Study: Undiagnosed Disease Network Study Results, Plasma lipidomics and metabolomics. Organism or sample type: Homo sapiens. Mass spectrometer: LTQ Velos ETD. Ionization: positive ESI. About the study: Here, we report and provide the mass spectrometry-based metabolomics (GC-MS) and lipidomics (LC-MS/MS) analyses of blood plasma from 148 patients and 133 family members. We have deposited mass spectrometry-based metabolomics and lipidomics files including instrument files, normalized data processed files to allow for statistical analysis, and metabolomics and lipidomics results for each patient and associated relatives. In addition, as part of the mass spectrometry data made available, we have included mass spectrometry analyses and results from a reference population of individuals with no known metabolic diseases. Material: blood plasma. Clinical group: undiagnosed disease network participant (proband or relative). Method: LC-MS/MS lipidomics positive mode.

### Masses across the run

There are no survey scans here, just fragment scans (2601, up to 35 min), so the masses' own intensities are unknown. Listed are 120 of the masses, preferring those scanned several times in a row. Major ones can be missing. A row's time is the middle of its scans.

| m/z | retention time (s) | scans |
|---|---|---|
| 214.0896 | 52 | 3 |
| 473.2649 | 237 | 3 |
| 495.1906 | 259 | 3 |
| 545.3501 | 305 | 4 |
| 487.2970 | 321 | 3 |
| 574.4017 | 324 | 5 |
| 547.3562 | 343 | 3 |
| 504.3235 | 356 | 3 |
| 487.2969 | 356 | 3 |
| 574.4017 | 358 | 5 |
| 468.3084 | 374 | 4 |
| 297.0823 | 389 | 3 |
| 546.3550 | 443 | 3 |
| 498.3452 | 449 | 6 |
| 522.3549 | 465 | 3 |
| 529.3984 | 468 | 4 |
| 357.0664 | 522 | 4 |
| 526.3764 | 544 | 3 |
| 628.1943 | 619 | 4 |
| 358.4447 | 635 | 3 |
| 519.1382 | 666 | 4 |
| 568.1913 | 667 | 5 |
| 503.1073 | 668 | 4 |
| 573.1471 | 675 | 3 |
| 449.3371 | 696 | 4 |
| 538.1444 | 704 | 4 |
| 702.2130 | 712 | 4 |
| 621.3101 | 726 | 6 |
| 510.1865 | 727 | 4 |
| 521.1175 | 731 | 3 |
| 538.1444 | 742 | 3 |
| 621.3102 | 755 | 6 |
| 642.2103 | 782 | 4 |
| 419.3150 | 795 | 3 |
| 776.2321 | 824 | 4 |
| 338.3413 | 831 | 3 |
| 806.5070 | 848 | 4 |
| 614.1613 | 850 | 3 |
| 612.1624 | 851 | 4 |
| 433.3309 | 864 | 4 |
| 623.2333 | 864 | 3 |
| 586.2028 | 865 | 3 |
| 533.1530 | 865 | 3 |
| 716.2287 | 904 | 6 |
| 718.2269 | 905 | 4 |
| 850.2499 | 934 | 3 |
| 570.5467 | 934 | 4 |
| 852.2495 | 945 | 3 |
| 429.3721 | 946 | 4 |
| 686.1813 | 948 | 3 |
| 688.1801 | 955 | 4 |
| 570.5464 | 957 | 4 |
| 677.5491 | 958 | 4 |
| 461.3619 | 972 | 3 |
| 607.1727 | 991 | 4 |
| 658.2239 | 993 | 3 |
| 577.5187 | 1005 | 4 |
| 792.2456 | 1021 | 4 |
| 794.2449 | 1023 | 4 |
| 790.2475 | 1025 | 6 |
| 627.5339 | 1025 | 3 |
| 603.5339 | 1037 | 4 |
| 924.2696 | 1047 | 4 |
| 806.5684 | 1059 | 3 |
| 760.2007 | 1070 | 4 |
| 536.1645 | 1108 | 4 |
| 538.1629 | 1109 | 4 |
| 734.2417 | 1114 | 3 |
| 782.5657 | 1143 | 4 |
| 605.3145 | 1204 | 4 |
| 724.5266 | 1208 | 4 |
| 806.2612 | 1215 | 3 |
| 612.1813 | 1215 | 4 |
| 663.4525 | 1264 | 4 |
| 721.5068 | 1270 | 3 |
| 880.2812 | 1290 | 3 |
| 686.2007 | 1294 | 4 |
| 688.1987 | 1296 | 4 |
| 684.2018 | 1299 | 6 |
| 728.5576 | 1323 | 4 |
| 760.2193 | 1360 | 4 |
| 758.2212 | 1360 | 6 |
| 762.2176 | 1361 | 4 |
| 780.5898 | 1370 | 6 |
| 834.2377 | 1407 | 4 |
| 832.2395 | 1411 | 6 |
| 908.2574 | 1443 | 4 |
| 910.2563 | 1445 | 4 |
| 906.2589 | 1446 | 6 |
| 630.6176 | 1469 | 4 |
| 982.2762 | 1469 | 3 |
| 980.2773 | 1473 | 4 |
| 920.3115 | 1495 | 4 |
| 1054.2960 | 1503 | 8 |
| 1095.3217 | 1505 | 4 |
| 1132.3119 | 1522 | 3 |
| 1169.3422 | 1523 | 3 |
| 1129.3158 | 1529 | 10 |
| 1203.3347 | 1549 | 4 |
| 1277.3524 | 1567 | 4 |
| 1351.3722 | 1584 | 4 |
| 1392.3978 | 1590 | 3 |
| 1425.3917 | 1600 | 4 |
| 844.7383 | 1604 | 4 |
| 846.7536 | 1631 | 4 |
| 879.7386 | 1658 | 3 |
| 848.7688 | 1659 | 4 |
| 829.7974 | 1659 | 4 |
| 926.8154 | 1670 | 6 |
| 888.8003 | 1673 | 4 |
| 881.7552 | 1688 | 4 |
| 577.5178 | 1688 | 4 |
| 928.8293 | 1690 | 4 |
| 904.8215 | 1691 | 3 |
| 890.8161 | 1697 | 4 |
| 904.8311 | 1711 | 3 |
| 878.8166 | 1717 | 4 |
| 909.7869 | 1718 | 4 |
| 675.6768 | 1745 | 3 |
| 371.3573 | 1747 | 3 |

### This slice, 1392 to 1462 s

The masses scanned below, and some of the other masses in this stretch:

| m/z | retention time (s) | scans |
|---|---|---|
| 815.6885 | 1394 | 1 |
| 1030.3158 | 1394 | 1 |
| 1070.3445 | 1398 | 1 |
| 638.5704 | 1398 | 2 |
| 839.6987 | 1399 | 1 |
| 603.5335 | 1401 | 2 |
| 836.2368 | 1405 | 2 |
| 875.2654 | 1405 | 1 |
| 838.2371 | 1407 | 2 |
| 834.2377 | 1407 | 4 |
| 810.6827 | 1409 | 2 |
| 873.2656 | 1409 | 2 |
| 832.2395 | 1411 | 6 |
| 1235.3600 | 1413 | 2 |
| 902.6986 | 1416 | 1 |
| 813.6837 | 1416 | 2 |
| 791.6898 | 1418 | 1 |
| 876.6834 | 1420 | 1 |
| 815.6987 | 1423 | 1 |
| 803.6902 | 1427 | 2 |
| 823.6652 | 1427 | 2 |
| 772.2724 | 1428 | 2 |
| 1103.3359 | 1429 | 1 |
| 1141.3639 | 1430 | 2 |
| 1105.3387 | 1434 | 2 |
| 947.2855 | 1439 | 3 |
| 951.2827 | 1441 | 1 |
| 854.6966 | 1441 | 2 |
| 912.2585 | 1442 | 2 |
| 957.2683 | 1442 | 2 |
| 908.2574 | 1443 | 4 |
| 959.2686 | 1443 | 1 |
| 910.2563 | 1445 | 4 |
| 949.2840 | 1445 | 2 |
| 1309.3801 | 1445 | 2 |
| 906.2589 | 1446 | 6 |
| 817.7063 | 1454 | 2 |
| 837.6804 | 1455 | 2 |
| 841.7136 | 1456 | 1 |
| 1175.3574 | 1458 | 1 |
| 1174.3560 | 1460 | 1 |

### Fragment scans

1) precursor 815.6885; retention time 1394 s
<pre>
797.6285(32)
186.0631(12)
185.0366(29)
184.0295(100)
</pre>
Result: Tentative composition C47H94N2O6P+. The selected precursor is its M+2 isotope peak.

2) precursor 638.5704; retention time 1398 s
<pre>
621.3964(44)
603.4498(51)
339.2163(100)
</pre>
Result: Tentative composition C39H76NO5+.
Assigned peaks:
339.2163 = C19H31O5+

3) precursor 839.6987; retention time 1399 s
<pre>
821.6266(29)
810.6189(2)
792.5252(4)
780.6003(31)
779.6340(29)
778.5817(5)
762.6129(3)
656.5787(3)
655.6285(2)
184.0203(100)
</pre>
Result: Ion formula C49H96N2O6P+; adduct and structure open. This scan alone may not settle the call. Much of the strong signal is not assigned to this ion.

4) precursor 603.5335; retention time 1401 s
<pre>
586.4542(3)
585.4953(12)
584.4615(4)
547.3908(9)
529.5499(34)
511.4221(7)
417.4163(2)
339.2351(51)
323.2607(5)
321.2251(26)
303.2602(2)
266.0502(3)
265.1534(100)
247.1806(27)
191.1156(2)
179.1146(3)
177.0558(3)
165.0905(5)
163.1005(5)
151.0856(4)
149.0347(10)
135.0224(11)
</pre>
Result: Tentative composition C39H71O4+. Much of the strong signal is not assigned to this ion.

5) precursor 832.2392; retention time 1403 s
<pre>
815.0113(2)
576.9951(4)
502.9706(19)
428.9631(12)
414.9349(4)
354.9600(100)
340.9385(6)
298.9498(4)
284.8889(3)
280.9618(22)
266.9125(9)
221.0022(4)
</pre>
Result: Reads as siloxane background ion. This scan alone may not settle the call. (p = 0.93)

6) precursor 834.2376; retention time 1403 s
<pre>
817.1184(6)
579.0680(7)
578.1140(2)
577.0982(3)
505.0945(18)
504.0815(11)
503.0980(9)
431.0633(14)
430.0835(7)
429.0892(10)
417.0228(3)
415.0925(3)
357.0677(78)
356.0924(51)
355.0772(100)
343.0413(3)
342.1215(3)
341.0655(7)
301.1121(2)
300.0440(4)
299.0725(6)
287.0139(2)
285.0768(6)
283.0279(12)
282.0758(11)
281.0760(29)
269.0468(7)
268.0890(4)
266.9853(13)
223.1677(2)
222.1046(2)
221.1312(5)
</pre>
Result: Reads as siloxane background ion. This scan alone may not settle the call. (p = 0.93)

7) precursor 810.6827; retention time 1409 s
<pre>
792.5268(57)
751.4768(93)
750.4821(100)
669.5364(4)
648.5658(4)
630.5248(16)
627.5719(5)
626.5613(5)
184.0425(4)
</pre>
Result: Ion formula C48H92NO8+; adduct and structure open. This scan alone may not settle the call. Much of the strong signal is not assigned to this ion.

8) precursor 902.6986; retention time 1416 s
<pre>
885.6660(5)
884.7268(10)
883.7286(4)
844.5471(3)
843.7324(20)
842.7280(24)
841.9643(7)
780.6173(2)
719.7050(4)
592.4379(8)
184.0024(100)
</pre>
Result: Probably PC O-46:7, C54H96NO7P, as [M+H]+. This scan alone may not settle the call. (p = 0.75).
Assigned peaks:
719.7050 = C51H91O+ (loss of C3H6NO6P)

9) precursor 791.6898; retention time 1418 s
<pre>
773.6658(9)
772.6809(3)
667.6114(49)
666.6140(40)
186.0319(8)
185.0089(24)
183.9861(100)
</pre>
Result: Tentative composition C45H94N2O6P+. The selected precursor is its M+2 isotope peak.

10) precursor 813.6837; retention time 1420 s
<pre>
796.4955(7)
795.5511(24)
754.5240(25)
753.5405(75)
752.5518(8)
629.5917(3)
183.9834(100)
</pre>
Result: Tentative composition C47H94N2O6P+. Much of the strong signal is not assigned to this ion.

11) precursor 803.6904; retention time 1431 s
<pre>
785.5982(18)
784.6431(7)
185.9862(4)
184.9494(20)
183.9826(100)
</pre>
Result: Tentative composition C46H94N2O6P+. The selected precursor is its M+2 isotope peak.

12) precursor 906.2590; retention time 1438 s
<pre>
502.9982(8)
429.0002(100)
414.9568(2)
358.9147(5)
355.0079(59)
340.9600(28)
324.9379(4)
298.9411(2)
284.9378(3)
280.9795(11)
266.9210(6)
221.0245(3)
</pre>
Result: Reads as siloxane background ion. This scan alone may not settle the call. (p = 0.93)

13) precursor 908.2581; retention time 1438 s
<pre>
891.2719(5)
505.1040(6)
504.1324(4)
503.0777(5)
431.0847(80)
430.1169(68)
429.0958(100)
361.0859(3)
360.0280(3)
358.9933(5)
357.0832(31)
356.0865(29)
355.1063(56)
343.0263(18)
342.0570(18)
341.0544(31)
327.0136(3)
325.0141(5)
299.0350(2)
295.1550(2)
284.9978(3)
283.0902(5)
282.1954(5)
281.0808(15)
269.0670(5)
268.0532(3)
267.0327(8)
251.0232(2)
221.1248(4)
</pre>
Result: Reads as siloxane background ion. This scan alone may not settle the call. (p = 0.93)

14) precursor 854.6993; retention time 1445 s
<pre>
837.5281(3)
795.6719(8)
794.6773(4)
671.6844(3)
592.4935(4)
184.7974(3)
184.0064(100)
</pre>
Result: Tentative composition C50H97NO7P+. This scan alone may not settle the call. (p = 0.79).
Assigned peaks:
794.6773 = C48H93NO5P+ (loss of C2H4O2)

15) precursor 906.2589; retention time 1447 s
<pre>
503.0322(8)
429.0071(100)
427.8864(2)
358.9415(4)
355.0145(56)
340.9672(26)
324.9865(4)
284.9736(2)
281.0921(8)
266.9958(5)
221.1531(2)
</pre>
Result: Reads as siloxane background ion. This scan alone may not settle the call. (p = 0.93)

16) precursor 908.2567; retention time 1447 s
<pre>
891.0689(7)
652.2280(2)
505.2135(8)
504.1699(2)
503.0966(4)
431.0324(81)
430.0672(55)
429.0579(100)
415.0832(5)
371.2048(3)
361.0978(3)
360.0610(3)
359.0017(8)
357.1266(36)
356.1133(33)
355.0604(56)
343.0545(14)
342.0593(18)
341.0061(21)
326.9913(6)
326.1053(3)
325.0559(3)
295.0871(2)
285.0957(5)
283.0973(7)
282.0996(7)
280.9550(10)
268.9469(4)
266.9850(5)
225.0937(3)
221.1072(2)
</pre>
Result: Reads as siloxane background ion. This scan alone may not settle the call. (p = 0.93)

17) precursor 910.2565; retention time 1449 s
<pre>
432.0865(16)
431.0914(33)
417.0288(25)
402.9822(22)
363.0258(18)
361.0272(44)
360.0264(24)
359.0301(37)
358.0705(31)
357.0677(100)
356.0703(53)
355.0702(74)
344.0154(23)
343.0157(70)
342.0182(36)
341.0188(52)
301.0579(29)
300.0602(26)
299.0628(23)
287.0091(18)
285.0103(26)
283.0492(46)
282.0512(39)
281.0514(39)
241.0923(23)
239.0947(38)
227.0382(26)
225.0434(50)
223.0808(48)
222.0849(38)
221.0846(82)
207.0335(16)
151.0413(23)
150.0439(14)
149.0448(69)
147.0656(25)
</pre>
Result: By mass alone: 149.0448 C5H9O5+, 147.0656 C6H11O4+. Formula: undetermined. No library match.

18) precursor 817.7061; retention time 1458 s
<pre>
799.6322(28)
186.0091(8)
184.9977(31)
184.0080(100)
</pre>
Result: Tentative composition C47H96N2O6P+. The selected precursor is its M+2 isotope peak.

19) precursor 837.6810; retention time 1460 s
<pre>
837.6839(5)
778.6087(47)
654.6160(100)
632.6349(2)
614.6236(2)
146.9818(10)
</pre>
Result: Probably SM 42:1;O2, C47H95N2O6P, as [M+Na]+. (p = 0.83).
Assigned peaks:
146.9818 = C2H5NaO4P+
778.6087 = C44H86NNaO6P+ (loss of C3H9N)
837.6839 = C47H95N2NaO6P+ precursor

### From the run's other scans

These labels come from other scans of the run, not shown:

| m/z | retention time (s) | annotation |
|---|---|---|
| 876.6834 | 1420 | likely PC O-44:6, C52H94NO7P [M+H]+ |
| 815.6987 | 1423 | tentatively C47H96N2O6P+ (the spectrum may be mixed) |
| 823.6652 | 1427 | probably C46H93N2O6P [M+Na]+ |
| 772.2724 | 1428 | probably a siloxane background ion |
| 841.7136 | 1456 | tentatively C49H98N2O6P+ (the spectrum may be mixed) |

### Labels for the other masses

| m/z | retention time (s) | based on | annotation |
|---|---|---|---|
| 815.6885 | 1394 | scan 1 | perhaps an isotope peak of C47H94N2O6P+ |
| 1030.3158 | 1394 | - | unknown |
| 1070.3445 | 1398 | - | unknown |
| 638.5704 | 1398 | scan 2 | tentatively C39H76NO5+ |
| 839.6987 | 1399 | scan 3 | probably C49H96N2O6P+ (the spectrum may be mixed) |
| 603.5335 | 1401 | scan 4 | tentatively C39H71O4+ (the spectrum may be mixed) |
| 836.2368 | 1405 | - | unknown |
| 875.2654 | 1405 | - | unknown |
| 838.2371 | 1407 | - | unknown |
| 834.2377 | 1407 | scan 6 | probably a siloxane background ion |
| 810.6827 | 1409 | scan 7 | probably C48H92NO8+ (the spectrum may be mixed) |
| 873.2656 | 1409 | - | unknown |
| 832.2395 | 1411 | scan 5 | probably a siloxane background ion |
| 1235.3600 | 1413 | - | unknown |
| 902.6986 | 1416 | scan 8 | likely PC O-46:7, C54H96NO7P [M+H]+ |
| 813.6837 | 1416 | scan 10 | tentatively C47H94N2O6P+ (the spectrum may be mixed) |
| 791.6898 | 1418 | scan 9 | perhaps an isotope peak of C45H94N2O6P+ |
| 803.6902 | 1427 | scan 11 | perhaps an isotope peak of C46H94N2O6P+ |
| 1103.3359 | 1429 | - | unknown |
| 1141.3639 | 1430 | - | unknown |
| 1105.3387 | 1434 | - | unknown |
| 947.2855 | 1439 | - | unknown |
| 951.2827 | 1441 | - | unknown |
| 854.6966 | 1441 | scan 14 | tentatively C50H97NO7P+ |
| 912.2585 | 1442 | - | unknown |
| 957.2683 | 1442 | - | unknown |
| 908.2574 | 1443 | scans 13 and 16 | probably a siloxane background ion |
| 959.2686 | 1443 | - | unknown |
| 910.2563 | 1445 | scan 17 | unknown |
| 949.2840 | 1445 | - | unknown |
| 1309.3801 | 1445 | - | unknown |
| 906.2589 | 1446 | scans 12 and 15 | probably a siloxane background ion |
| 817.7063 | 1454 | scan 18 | perhaps an isotope peak of C47H96N2O6P+ |
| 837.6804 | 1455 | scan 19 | likely SM 42:1;O2, C47H95N2O6P [M+Na]+ |
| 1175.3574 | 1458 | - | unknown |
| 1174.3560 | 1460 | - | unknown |